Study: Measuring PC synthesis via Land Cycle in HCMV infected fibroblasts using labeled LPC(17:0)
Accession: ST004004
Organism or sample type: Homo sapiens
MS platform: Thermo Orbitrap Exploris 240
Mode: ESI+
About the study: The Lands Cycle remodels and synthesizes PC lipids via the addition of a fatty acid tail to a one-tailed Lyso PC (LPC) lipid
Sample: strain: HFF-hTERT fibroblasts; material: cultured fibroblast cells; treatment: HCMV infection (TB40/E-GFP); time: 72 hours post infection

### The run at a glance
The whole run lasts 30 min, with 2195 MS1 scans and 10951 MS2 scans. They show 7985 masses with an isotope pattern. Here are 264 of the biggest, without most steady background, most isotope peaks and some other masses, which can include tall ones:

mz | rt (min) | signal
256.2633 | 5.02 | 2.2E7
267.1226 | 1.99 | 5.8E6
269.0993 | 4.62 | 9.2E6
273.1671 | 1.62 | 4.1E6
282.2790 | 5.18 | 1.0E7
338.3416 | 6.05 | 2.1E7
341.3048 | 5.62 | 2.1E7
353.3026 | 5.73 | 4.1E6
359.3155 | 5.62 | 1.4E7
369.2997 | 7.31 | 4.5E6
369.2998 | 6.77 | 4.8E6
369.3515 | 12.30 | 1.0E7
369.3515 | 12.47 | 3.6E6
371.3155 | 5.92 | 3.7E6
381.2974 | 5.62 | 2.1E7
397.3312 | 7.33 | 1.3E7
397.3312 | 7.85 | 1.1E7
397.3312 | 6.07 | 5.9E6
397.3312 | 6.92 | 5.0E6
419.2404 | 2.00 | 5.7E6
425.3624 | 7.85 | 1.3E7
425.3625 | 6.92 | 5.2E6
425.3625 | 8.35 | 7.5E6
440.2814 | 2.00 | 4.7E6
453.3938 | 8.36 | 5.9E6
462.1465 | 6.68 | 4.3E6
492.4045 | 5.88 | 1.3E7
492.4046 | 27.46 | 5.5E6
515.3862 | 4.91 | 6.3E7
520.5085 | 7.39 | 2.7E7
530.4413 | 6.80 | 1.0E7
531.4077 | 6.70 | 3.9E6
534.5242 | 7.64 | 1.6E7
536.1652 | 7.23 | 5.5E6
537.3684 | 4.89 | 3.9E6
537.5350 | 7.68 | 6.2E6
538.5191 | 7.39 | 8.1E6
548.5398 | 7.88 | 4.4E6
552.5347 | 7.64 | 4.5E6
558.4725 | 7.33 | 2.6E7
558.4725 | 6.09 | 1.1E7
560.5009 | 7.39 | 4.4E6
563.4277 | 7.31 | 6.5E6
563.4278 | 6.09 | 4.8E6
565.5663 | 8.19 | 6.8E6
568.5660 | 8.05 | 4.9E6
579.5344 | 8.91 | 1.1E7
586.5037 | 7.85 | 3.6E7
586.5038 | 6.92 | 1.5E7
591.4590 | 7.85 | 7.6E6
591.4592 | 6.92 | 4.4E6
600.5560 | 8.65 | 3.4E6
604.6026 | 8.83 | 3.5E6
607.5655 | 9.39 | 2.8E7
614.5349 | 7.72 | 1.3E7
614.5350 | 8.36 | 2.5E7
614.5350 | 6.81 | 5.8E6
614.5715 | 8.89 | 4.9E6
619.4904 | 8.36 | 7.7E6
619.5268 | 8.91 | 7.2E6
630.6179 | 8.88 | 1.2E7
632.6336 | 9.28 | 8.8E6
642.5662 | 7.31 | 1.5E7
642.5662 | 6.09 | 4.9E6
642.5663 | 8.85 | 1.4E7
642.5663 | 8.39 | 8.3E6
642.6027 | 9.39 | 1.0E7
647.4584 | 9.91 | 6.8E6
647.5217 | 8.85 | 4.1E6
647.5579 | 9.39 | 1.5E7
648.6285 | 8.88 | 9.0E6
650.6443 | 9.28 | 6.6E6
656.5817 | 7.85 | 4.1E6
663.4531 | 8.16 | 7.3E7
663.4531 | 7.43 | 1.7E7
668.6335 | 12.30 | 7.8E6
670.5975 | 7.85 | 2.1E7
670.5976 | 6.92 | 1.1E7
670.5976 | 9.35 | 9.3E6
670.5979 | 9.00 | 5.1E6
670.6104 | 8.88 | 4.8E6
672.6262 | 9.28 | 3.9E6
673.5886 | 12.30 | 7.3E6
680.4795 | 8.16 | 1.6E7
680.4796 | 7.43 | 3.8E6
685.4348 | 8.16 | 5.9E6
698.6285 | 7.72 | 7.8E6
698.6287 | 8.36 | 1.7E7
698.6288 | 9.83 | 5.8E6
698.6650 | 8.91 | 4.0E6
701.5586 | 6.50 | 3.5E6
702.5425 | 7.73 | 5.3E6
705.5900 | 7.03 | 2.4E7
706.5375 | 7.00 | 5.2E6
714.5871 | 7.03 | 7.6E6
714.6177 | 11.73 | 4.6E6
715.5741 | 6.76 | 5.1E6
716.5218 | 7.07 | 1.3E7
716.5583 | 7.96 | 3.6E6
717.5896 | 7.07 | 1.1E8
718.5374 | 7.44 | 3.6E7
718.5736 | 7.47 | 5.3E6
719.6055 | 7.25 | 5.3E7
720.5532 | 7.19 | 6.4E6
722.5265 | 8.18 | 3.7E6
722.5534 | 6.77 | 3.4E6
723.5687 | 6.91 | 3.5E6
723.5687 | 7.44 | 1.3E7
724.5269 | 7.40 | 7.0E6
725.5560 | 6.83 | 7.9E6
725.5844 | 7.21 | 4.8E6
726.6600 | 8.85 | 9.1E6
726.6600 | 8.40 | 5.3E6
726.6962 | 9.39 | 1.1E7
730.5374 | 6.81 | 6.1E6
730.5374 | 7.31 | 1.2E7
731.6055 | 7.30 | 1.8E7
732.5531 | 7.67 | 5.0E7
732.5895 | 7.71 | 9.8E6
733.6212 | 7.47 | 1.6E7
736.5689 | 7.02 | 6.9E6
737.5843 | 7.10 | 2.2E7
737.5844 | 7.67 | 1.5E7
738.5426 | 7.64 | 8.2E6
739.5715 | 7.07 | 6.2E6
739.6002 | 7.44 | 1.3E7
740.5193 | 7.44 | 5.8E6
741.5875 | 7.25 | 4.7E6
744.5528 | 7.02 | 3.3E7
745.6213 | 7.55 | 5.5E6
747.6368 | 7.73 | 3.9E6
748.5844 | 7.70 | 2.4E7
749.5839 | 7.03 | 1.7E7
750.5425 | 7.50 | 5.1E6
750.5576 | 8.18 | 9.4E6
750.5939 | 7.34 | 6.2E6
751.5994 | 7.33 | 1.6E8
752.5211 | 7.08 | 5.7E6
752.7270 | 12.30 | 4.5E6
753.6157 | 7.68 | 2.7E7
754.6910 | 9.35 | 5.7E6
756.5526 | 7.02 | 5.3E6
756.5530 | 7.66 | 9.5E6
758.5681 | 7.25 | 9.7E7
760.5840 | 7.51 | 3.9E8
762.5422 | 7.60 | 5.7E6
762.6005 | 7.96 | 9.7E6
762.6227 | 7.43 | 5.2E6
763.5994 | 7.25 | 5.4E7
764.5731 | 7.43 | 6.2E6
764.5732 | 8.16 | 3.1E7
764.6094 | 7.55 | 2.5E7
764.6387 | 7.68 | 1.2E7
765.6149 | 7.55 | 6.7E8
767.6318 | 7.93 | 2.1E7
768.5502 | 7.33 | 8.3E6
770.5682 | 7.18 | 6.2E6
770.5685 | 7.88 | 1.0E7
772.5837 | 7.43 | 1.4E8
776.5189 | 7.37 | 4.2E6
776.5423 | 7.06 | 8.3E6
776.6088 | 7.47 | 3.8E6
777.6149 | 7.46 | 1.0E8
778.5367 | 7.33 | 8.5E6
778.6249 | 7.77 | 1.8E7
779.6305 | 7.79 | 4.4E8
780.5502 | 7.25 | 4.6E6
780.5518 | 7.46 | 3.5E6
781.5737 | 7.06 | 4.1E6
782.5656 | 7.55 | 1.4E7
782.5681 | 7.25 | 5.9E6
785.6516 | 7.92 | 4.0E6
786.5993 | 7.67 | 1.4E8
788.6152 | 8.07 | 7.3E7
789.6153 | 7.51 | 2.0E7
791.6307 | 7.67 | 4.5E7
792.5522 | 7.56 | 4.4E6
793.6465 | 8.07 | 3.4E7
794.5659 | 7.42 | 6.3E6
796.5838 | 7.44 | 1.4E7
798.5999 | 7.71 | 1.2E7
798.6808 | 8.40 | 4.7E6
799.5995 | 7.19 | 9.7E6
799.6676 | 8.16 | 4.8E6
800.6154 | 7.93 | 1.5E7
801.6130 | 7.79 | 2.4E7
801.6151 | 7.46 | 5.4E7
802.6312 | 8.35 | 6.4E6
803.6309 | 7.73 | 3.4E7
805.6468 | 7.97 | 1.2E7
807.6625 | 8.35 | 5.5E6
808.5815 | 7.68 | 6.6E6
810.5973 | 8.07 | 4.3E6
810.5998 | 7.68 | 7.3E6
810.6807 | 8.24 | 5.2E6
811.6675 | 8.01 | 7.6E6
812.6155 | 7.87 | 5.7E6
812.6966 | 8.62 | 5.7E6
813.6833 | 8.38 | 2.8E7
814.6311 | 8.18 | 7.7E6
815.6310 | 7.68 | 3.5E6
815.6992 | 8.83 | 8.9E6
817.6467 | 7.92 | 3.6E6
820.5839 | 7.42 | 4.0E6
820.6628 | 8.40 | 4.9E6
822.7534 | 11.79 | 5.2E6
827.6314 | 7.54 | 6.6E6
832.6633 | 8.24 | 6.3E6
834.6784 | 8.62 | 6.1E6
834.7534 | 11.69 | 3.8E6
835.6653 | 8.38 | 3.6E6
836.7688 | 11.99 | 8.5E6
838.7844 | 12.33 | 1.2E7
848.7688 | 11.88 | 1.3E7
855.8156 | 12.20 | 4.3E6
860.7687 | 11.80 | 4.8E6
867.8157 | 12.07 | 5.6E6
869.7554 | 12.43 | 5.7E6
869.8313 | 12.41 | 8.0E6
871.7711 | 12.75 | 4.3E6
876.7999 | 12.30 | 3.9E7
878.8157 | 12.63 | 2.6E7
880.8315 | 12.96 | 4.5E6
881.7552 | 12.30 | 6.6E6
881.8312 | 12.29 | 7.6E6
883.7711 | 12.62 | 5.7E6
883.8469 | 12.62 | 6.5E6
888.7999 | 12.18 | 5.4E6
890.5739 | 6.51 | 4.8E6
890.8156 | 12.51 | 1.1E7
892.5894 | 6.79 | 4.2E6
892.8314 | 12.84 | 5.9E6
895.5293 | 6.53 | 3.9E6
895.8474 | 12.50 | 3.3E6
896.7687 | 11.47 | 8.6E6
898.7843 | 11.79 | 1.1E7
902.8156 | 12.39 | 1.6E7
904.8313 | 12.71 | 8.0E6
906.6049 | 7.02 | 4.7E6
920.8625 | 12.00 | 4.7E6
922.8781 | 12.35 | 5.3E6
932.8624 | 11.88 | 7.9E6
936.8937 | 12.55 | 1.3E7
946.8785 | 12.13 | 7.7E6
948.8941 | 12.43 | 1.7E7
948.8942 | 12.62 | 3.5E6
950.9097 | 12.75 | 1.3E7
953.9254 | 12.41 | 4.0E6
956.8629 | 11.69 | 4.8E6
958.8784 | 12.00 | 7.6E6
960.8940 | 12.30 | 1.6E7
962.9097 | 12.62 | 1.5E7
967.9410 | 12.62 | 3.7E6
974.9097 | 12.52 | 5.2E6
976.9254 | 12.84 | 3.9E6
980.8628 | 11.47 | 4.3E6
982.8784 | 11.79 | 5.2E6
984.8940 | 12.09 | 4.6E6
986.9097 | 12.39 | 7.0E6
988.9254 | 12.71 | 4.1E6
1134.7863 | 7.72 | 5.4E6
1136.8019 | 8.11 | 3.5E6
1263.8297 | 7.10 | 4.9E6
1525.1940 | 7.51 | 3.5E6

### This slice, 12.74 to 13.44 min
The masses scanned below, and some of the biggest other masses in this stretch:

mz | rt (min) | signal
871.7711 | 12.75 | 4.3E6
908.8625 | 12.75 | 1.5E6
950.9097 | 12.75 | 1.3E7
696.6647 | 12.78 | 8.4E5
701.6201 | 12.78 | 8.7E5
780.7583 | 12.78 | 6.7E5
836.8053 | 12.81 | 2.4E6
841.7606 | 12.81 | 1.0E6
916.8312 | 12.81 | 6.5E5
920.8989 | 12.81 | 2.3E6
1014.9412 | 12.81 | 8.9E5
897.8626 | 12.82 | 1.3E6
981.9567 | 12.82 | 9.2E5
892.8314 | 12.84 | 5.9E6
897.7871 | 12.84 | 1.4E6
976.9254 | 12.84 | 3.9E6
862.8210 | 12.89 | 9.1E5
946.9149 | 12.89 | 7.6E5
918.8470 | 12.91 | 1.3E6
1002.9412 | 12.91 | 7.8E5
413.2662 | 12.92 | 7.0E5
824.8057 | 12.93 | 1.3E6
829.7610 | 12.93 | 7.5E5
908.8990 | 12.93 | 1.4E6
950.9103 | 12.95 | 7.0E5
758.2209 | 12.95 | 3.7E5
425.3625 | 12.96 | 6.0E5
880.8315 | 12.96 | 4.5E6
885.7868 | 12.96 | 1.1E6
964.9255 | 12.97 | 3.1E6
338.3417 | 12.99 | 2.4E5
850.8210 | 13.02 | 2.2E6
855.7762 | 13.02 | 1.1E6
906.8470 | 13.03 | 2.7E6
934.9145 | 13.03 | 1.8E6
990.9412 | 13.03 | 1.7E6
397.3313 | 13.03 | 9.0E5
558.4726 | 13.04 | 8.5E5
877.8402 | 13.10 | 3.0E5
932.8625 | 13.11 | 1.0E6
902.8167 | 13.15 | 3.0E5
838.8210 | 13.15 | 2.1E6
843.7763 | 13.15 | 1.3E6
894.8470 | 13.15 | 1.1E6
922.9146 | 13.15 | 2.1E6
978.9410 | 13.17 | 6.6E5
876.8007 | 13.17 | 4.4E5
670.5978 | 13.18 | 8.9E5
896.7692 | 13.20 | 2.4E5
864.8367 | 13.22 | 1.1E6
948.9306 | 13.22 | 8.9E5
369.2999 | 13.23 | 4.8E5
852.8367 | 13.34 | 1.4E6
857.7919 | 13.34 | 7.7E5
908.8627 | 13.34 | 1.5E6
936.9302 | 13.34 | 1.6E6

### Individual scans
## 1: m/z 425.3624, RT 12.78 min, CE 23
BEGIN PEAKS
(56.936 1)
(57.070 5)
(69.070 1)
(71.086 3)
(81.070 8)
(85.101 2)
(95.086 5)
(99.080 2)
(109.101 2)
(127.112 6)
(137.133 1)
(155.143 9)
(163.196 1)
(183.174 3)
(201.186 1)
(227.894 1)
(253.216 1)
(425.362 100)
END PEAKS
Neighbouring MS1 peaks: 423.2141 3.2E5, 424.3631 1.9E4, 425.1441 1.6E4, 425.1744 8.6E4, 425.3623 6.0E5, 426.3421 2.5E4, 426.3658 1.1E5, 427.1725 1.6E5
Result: Ion formula C26H49O4+; adduct and structure open. May be an in-source fragment.
Fragment ions: 57.070 C4H9+ | 69.070 C5H9+ | 71.086 C5H11+ | 81.070 C6H9+ | 85.101 C6H13+ | 95.086 C7H11+ | 99.080 C6H11O+ | 109.101 C8H13+ | 127.112 C8H15O+ | 137.133 C10H17+ | 155.143 C10H19O+ | 183.174 C12H23O+ | 253.216 C16H29O2+ | 425.362 precursor

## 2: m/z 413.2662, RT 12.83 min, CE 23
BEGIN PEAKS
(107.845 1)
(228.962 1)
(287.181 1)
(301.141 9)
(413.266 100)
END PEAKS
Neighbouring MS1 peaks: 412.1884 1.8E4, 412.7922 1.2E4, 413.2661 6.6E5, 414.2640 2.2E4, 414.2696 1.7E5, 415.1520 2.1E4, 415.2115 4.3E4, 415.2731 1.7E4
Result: Ion formula C24H38NaO4+; adduct and structure open. Class: Benzene and substituted derivatives.
Fragment ions: 301.141 C16H22NaO4+ | 413.266 precursor
Chance of each structure for C24H38O4 [M+Na]+: Dioctyl Phthalate, CCCCCCCCOC(=O)c1ccccc1C(=O)OCCCCCCCC (0.37) | Diisooctyl phthalate, CC(C)CCCCCOC(=O)c1ccccc1C(=O)OCCCCCC(C)C (0.11) | not listed (0.52)

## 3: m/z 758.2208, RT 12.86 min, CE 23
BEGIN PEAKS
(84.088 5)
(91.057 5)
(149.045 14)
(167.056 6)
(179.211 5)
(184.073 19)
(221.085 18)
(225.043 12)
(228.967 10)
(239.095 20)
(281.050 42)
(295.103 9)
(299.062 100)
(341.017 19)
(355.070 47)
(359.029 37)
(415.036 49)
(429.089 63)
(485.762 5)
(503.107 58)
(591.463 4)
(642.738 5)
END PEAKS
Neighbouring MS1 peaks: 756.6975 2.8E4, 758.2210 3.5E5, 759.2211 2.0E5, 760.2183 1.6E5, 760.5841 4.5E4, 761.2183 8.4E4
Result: No confident formula. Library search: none.

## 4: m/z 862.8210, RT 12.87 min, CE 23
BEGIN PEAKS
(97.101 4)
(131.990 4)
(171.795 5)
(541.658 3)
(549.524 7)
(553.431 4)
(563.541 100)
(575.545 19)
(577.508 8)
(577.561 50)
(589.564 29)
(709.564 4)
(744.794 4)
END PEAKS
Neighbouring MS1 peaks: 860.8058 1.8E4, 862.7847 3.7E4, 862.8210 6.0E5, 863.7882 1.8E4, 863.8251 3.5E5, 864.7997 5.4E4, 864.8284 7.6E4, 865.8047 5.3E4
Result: Ion formula probably C55H108NO5+.
Fragment ions: 97.101 C7H13+ | 549.524 C36H69O3+ | 563.541 C37H71O3+ | 744.794 C51H102NO+

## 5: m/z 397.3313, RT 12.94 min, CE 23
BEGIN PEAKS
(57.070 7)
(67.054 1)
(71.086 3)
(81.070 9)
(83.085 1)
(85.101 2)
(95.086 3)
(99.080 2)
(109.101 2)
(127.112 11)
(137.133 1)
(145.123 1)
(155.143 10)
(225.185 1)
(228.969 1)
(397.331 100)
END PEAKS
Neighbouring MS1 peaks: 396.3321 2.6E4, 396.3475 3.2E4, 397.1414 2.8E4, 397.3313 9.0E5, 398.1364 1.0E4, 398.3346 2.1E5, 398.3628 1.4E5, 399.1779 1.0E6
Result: Ion formula C24H45O4+; adduct and structure open. May be an in-source fragment.
Fragment ions: 57.070 C4H9+ | 67.054 C5H7+ | 71.086 C5H11+ | 81.070 C6H9+ | 83.085 C6H11+ | 85.101 C6H13+ | 95.086 C7H11+ | 99.080 C6H11O+ | 109.101 C8H13+ | 127.112 C8H15O+ | 137.133 C10H17+ | 145.123 C8H17O2+ | 155.143 C10H19O+ | 225.185 C14H25O2+ | 397.331 precursor

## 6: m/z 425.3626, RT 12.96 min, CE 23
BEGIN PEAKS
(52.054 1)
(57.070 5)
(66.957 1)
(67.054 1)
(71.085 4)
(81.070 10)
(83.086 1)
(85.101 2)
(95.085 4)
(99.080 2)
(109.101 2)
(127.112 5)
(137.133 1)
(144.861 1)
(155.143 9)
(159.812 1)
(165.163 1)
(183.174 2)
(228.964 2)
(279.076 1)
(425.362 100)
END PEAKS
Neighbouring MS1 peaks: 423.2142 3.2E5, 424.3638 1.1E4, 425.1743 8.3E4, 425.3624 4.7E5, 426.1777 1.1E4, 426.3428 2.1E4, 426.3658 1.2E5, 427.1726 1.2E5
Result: Ion formula C26H49O4+; adduct and structure open. May be an in-source fragment.
Fragment ions: 57.070 C4H9+ | 67.054 C5H7+ | 71.085 C5H11+ | 81.070 C6H9+ | 83.086 C6H11+ | 85.101 C6H13+ | 95.085 C7H11+ | 99.080 C6H11O+ | 109.101 C8H13+ | 127.112 C8H15O+ | 137.133 C10H17+ | 155.143 C10H19O+ | 165.163 C12H21+ | 183.174 C12H23O+ | 425.362 precursor

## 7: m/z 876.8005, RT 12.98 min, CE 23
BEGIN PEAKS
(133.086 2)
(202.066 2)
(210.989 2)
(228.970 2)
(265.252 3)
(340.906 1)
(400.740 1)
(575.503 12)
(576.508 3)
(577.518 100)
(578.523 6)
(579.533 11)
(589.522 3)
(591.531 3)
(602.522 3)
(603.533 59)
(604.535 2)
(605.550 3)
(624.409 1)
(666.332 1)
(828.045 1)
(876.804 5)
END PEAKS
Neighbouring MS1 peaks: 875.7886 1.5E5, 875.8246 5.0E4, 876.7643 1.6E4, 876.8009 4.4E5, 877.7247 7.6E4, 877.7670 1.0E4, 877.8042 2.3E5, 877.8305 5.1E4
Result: Level 3: TG 52:2 | C55H102O6 | [M+NH4]+.
Fragment ions: 575.503 C37H67O4+ | 577.518 C37H69O4+ | 579.533 C37H71O4+ | 603.533 C39H71O4+ | 876.804 precursor

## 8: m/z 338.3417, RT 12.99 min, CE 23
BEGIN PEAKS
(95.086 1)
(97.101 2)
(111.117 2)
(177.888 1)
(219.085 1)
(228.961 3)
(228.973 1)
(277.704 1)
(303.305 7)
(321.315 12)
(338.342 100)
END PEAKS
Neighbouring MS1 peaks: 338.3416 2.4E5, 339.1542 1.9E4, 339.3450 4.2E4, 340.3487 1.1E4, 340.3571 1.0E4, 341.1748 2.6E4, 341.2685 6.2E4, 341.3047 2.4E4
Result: Ion formula C22H44NO+; adduct and structure open.
Fragment ions: 95.086 C7H11+ | 97.101 C7H13+ | 111.117 C8H15+ | 303.305 C22H39+ loss of H2O + NH3 | 321.315 C22H41O+ loss of NH3 | 338.342 precursor

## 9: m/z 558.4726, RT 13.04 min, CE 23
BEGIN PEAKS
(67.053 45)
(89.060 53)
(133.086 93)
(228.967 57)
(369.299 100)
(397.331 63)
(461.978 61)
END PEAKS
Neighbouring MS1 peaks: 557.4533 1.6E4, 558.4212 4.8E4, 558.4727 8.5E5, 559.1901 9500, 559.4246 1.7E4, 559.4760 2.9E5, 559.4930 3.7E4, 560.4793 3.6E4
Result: Ion C32H64NO6+, likely [M+NH4]+ of C32H60O6; structure open. Class: Glycerolipids.
Fragment ions: 67.053 C5H7+ | 369.299 C22H41O4+ | 397.331 C24H45O4+
Chance of each structure for C32H60O6 [M+NH4]+: 2,2-bis(octanoyloxymethyl)butyl decanoate, CCCCCCCCCC(=O)OCC(CC)(COC(=O)CCCCCCC)COC(=O)CCCCCCC (0.09) | not listed (0.91)

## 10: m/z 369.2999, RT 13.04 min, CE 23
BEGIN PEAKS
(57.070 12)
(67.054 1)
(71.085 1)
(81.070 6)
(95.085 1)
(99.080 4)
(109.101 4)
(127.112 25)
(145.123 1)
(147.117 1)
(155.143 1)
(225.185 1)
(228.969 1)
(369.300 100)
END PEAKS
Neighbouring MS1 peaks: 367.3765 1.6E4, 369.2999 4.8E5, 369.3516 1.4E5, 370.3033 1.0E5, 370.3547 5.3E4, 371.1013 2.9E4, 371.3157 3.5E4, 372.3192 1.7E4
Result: Ion formula C22H41O4+; adduct and structure open. May be an in-source fragment.
Fragment ions: 57.070 C4H9+ | 71.085 C5H11+ | 81.070 C6H9+ | 99.080 C6H11O+ | 109.101 C8H13+ | 127.112 C8H15O+ | 155.143 C10H19O+ | 225.185 C14H25O2+ | 369.300 precursor

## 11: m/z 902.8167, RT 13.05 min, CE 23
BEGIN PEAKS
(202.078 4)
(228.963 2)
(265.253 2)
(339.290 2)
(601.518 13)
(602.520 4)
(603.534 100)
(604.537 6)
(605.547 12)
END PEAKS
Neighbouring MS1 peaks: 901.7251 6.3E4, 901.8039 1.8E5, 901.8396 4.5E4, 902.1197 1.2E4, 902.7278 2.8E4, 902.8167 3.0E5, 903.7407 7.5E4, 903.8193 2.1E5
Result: Ion formula probably C57H108NO6+.
Fragment ions: 601.518 C39H69O4+ | 603.534 C39H71O4+

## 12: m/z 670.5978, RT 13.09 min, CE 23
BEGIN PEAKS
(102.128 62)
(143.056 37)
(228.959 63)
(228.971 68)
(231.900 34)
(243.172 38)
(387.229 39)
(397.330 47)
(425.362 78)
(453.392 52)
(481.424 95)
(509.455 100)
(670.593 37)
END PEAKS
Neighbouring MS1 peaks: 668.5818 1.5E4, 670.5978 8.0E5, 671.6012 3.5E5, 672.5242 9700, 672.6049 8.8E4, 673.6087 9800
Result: Ion formula C40H80NO6+; adduct and structure open.
Fragment ions: 397.330 C24H45O4+ | 425.362 C26H49O4+ | 481.424 C30H57O4+ | 509.455 C32H61O4+ | 670.593 precursor

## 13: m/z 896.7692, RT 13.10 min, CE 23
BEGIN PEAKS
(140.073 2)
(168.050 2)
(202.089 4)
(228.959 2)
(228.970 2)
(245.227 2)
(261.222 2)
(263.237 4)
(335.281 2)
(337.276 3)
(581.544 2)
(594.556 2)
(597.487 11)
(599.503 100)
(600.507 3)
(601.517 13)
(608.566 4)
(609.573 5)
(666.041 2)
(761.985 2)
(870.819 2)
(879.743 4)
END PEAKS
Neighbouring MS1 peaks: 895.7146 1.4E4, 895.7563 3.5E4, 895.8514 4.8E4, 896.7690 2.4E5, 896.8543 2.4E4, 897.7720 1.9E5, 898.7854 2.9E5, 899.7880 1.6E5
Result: triacylglycerol; TG 54:6; C57H98O6; [M+NH4]+. Sum composition; the individual chains are not resolved.
Fragment ions: 263.237 C18H31O+ | 597.487 C39H65O4+ | 599.503 C39H67O4+ | 879.743 C57H99O6+ loss of NH3

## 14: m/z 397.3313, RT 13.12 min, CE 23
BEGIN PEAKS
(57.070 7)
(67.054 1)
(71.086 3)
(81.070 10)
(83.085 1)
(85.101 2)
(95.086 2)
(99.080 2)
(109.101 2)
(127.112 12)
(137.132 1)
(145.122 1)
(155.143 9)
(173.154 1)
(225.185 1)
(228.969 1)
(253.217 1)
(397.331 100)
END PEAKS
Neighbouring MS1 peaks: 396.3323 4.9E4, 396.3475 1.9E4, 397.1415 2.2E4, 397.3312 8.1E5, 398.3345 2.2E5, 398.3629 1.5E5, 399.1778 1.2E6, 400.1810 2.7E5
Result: Ion formula C24H45O4+; adduct and structure open.
Fragment ions: 57.070 C4H9+ | 67.054 C5H7+ | 71.086 C5H11+ | 81.070 C6H9+ | 83.085 C6H11+ | 85.101 C6H13+ | 95.086 C7H11+ | 99.080 C6H11O+ | 109.101 C8H13+ | 127.112 C8H15O+ | 137.132 C10H17+ | 145.122 C8H17O2+ | 155.143 C10H19O+ | 173.154 C10H21O2+ | 225.185 C14H25O2+ | 253.217 C16H29O2+ | 397.331 precursor

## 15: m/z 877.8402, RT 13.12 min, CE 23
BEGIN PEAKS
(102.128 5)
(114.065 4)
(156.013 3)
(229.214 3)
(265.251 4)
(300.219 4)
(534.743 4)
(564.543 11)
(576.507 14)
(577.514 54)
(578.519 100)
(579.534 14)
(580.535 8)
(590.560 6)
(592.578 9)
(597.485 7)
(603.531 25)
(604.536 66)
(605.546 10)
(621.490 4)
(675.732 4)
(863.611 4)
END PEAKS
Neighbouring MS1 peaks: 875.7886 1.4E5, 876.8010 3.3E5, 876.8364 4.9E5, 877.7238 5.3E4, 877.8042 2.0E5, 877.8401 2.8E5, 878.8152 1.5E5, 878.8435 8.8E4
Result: Ion formula probably C56H110NO5+. The selected precursor is its M+1 isotope peak.

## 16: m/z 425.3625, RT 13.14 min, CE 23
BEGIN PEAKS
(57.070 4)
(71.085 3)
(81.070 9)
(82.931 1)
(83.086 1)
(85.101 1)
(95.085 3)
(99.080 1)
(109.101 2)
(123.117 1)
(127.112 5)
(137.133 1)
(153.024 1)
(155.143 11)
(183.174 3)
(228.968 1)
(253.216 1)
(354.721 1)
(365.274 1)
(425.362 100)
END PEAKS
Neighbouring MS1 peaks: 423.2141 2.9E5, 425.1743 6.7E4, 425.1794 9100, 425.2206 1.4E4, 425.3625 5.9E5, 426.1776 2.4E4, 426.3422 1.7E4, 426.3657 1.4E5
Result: Ion formula C26H49O4+; adduct and structure open. May be an in-source fragment.
Fragment ions: 57.070 C4H9+ | 71.085 C5H11+ | 81.070 C6H9+ | 83.086 C6H11+ | 85.101 C6H13+ | 95.085 C7H11+ | 99.080 C6H11O+ | 109.101 C8H13+ | 123.117 C9H15+ | 127.112 C8H15O+ | 137.133 C10H17+ | 155.143 C10H19O+ | 183.174 C12H23O+ | 253.216 C16H29O2+ | 425.362 precursor

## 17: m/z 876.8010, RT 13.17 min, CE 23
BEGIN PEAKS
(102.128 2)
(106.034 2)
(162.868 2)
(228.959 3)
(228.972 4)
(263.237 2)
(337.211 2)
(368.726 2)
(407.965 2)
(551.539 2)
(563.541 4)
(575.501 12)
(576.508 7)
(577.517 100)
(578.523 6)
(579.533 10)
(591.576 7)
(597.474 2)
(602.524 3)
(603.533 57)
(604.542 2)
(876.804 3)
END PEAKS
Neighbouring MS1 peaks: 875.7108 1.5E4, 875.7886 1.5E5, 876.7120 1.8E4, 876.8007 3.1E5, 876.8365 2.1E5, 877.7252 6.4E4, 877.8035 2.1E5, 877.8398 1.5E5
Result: [M+NH4]+ of TG 52:2, C55H102O6 (rule-based lipid annotation).
Fragment ions: 577.517 C37H69O4+ | 579.533 C37H71O4+ | 603.533 C39H71O4+ | 876.804 precursor

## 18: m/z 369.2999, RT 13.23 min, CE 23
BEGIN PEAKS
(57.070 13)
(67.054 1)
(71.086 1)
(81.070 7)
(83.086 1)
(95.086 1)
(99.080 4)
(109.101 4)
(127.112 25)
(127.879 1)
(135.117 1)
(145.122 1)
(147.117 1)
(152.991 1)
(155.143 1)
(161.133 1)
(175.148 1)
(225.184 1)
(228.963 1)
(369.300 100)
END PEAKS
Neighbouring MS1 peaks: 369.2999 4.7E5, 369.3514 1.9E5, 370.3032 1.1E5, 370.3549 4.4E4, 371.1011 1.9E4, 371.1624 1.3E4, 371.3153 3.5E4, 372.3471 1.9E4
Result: Ion formula C22H41O4+; adduct and structure open. May be an in-source fragment.
Fragment ions: 57.070 C4H9+ | 67.054 C5H7+ | 71.086 C5H11+ | 81.070 C6H9+ | 99.080 C6H11O+ | 109.101 C8H13+ | 127.112 C8H15O+ | 145.122 C8H17O2+ | 147.117 C11H15+ | 155.143 C10H19O+ | 161.133 C12H17+ | 225.184 C14H25O2+ | 369.300 precursor

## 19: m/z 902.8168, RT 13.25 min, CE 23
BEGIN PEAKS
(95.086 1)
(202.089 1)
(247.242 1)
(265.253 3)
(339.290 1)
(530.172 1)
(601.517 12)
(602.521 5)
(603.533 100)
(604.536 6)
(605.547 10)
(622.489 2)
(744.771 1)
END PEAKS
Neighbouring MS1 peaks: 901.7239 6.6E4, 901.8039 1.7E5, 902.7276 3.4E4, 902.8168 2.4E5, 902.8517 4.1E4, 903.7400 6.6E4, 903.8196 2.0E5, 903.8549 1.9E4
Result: triacylglycerol; TG 54:3; C57H104O6; [M+NH4]+.
Fragment ions: 601.517 C39H69O4+ | 603.533 C39H71O4+

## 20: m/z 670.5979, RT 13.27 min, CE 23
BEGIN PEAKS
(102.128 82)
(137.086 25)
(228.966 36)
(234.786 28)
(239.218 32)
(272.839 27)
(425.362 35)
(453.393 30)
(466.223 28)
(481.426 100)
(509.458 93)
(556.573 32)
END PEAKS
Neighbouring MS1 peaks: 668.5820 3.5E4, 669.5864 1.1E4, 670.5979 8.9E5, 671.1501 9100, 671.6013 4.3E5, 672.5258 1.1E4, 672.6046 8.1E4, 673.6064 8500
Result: Ion formula C40H80NO6+; adduct and structure open.
Fragment ions: 425.362 C26H49O4+ | 453.393 C28H53O4+ | 481.426 C30H57O4+ | 509.458 C32H61O4+

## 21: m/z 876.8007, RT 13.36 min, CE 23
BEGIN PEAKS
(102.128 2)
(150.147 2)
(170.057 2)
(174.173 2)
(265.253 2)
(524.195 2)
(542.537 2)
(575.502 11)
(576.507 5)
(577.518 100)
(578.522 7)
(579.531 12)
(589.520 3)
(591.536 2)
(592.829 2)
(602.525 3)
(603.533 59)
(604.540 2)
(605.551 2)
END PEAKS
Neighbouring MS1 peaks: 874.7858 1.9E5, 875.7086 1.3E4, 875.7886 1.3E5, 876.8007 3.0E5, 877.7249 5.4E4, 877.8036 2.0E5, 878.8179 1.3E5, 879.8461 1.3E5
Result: triacylglycerol; TG 52:2; C55H102O6; [M+NH4]+.
Fragment ions: 575.502 C37H67O4+ | 577.518 C37H69O4+ | 603.533 C39H71O4+

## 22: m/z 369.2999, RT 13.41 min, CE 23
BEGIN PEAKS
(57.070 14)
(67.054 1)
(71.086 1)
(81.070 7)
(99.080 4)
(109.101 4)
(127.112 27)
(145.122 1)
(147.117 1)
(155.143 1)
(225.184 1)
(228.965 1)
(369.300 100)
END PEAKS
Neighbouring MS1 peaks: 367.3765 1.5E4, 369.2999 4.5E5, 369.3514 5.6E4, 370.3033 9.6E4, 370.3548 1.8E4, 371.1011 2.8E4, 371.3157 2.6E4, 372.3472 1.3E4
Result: Ion formula C22H41O4+; adduct and structure open. Class: Fatty Acyls. May be an in-source fragment.
Fragment ions: 57.070 C4H9+ | 81.070 C6H9+ | 99.080 C6H11O+ | 109.101 C8H13+ | 127.112 C8H15O+ | 155.143 C10H19O+ | 225.184 C14H25O2+ | 369.300 precursor

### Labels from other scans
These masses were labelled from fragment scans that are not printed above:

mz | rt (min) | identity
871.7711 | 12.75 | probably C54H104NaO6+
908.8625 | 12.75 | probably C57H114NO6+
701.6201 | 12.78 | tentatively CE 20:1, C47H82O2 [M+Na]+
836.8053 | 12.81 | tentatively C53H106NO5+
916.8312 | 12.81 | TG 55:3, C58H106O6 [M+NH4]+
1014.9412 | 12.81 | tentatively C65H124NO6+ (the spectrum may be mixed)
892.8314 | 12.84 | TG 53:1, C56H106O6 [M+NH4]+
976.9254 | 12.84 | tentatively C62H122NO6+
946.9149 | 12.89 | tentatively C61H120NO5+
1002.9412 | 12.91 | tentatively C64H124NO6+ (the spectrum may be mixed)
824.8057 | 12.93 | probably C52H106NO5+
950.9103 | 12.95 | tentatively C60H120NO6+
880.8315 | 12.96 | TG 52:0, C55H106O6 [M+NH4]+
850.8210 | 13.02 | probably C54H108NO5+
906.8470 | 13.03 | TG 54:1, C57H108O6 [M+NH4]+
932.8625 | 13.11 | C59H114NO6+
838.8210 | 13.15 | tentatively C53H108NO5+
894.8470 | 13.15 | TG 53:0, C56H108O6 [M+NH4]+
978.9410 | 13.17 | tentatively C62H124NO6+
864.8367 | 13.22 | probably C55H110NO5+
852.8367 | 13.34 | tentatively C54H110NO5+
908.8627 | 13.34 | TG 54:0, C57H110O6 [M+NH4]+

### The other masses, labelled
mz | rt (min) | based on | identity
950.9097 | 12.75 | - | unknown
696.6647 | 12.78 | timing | probably [M+NH4]+ of the molecule that gives 701.6201 (tentatively CE 20:1)
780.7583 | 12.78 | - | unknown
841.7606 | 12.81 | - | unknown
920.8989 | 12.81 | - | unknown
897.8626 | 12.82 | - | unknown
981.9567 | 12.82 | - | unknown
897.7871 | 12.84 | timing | probably [M+Na]+ of the molecule that gives 892.8314 (TG 53:1)
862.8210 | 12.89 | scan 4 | tentatively C55H108NO5+
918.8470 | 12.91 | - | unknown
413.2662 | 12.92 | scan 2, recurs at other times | C24H38NaO4+ (perhaps background, or a peak's tail)
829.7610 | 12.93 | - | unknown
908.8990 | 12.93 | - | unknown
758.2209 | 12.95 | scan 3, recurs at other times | unknown (perhaps background, or a peak's tail)
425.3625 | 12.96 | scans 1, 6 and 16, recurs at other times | C26H49O4+ (perhaps background, or a peak's tail)
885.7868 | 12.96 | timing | probably [M+Na]+ of the molecule that gives 880.8315 (TG 52:0)
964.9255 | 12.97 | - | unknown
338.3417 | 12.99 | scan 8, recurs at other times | C22H44NO+ (perhaps background, or a peak's tail)
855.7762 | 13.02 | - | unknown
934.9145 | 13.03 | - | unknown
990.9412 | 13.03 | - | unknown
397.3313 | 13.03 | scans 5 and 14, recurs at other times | C24H45O4+ (perhaps background, or a peak's tail)
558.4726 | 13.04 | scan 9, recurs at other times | probably C32H60O6 [M+NH4]+ (perhaps background, or a peak's tail)
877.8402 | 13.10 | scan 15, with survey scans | probably an isotope peak of 876.8365
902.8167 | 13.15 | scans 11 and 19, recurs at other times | TG 54:3, C57H104O6 [M+NH4]+ (perhaps background, or a peak's tail)
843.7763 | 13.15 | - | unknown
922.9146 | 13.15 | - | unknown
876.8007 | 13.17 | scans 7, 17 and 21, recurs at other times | TG 52:2, C55H102O6 [M+NH4]+ (perhaps background, or a peak's tail)
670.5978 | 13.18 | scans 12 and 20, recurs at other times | C40H80NO6+ (perhaps background, or a peak's tail)
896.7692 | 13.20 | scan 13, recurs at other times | TG 54:6, C57H98O6 [M+NH4]+ (perhaps background, or a peak's tail)
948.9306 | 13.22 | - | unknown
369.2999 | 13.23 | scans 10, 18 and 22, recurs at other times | C22H41O4+ (perhaps background, or a peak's tail)
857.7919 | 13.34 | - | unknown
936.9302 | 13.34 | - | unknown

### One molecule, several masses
- At 12.78 min, 2 masses probably come from one molecule, tentatively CE 20:1 (C47H82O2): 701.6201 [M+Na]+ and 696.6647 [M+NH4]+.
- At 12.84 min, 2 masses probably come from one molecule, TG 53:1 (C56H106O6): 892.8314 [M+NH4]+ and 897.7871 [M+Na]+.
- At 12.96 min, 2 masses probably come from one molecule, TG 52:0 (C55H106O6): 880.8315 [M+NH4]+ and 885.7868 [M+Na]+.